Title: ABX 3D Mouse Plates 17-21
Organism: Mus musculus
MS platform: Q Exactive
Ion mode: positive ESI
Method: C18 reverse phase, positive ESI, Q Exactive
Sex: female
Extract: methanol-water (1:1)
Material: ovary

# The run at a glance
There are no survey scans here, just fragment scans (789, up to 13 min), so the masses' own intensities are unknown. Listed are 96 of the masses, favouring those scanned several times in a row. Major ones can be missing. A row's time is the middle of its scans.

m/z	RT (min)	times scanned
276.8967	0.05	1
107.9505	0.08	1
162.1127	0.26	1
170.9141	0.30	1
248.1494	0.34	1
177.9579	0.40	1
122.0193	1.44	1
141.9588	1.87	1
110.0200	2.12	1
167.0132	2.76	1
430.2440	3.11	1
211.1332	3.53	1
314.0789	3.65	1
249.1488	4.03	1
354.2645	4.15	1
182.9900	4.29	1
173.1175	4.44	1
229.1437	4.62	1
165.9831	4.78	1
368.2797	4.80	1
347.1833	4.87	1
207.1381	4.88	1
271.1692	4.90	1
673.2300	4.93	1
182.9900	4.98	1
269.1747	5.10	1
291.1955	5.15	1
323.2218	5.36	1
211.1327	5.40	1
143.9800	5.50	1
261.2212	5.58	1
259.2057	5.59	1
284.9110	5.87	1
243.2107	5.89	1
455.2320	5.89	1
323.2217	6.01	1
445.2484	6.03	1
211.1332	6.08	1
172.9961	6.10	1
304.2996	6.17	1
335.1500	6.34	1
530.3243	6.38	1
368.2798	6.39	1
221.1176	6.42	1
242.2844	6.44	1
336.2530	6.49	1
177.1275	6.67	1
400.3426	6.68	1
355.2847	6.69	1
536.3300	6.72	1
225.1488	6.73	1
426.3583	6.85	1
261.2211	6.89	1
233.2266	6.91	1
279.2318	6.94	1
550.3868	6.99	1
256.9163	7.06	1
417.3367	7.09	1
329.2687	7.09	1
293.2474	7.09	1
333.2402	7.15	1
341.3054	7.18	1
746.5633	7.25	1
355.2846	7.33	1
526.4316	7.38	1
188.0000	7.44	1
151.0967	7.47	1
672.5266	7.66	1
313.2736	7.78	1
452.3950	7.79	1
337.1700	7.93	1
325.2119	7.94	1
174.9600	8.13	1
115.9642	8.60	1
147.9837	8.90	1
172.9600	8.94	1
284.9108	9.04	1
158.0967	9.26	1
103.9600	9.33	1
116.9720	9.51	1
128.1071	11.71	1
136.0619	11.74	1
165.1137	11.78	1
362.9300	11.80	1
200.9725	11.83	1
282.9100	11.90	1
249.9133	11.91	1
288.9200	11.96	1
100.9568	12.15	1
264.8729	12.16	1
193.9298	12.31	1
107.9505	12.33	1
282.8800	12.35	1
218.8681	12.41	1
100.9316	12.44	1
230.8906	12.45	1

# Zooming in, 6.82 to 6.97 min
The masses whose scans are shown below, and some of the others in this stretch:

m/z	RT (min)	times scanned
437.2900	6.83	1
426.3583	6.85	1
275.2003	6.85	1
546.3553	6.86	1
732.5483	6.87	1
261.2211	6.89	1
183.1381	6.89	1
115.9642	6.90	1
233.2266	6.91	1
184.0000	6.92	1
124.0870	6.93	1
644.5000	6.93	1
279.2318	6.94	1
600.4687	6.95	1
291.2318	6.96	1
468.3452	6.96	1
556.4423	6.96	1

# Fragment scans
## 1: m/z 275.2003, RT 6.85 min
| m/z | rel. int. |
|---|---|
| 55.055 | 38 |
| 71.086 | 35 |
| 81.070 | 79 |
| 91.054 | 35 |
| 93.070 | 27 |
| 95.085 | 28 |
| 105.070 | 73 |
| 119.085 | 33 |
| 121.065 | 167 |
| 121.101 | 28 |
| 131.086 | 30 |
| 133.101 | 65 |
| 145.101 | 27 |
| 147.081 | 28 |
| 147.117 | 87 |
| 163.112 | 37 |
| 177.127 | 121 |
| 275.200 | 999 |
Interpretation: Low-mass fragments fit 163.112 C11H15O+, 147.117 C11H15+, 145.101 C11H13+, 133.101 C10H13+, 131.086 C10H11+, 121.101 C9H13+, 121.065 C8H9O+, 119.085 C9H11+, 105.070 C8H9+, 95.085 C7H11+, 93.070 C7H9+, 91.054 C7H7+, 81.070 C6H9+, 71.086 C5H11+, 55.055 C4H7+. Often a marker: 91.054 (benzyl or tropylium); isomers are possible. No formula scored well. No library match.

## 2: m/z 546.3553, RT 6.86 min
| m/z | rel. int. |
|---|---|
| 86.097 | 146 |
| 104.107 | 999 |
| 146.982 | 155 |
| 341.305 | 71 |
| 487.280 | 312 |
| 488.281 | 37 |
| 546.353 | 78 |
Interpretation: Ion C26H54NNaO7P+, likely [M+Na]+ of C26H54NO7P; structure open. Likely class: Glycerophospholipids.
Annotated peaks:
  86.097 = C5H12N+
  104.107 = C5H14NO+
  146.982 = C2H5NaO4P+
  341.305 = C21H41O3+
  487.280 = C23H45NaO7P+
  546.353 = C26H54NNaO7P+ precursor

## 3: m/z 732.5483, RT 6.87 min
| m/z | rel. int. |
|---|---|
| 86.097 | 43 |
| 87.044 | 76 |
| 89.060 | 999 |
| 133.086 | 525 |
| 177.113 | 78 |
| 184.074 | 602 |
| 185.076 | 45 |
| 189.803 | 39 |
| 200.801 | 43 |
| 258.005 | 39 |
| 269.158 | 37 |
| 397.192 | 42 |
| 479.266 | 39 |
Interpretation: Low-mass fragments fit 133.086 C6H13O3+, 89.060 C4H9O2+, 87.044 C4H7O2+. Often a marker: 133.086 (polyethylene glycol unit), 89.060 (polyethylene glycol unit); isomers are possible. No formula scored well. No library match.

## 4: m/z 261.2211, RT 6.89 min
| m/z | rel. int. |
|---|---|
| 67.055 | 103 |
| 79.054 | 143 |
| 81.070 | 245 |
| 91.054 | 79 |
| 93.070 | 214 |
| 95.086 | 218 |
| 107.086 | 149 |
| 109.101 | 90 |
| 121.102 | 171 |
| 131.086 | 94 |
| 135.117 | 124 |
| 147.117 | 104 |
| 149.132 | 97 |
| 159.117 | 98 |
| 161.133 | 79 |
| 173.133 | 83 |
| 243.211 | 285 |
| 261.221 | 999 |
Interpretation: A weak lead: FA 18:3, C18H30O2, [M+H-H2O]+.
Annotated peaks:
  67.055 = C5H7+
  79.054 = C6H7+
  81.070 = C6H9+
  91.054 = C7H7+
  93.070 = C7H9+
  95.086 = C7H11+
  107.086 = C8H11+
  109.101 = C8H13+
  121.102 = C9H13+
  131.086 = C10H11+
  135.117 = C10H15+
  147.117 = C11H15+
  149.132 = C11H17+
  159.117 = C12H15+
  161.133 = C12H17+
  173.133 = C13H17+
  243.211 = C18H27+
  261.221 = C18H29O+ precursor

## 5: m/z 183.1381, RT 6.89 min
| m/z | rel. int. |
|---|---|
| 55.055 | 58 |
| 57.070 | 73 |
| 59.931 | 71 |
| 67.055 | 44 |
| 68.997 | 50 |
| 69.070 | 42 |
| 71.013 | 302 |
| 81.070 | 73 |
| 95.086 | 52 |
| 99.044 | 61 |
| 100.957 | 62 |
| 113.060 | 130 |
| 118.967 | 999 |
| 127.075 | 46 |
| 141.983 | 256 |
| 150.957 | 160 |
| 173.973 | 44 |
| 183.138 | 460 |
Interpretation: Tentative composition C11H19O2+. Much of the strong signal is not assigned to this ion.

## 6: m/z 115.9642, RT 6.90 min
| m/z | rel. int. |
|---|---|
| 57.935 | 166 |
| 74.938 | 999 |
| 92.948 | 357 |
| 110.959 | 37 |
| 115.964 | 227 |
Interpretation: Likely inorganic or metal-containing ion.

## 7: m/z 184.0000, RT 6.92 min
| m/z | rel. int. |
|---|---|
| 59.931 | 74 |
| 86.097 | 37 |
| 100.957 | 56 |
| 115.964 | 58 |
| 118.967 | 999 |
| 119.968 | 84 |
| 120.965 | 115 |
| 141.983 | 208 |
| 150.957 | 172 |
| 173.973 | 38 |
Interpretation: Likely inorganic or metal-containing ion.

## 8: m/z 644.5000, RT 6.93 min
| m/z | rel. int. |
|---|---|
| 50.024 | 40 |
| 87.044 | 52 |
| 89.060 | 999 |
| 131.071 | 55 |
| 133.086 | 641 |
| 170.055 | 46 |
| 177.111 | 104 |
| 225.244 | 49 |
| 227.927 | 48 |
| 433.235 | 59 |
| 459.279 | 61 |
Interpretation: Low-mass fragments fit 133.086 C6H13O3+, 131.071 C6H11O3+, 89.060 C4H9O2+, 87.044 C4H7O2+. Often a marker: 133.086 (polyethylene glycol unit), 89.060 (polyethylene glycol unit); isomers are possible. No formula scored well. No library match.

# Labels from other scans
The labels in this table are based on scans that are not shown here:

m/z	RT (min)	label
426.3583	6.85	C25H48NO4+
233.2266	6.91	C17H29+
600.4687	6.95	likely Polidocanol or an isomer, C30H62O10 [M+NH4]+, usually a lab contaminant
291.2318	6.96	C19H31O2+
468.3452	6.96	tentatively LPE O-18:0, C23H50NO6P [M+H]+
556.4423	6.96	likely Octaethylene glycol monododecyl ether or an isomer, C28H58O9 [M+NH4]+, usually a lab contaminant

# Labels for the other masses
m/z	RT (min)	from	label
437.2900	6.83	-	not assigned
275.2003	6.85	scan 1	not assigned
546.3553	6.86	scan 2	probably C26H54NO7P [M+Na]+
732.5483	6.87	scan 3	not assigned
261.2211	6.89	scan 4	tentatively FA 18:3, C18H30O2 [M+H-H2O]+
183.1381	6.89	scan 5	tentatively C11H19O2+ (the spectrum may be mixed)
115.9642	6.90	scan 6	probably an inorganic or metal-containing ion
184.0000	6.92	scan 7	probably an inorganic or metal-containing ion
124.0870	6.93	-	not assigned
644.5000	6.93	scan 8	not assigned
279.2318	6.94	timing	probably [M+H]+ of the molecule that gives 261.2211 (tentatively FA 18:3)

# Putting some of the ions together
- At 6.89 min, 2 masses probably come from one molecule, tentatively FA 18:3 (C18H30O2): 261.2211 [M+H-H2O]+ and 279.2318 [M+H]+.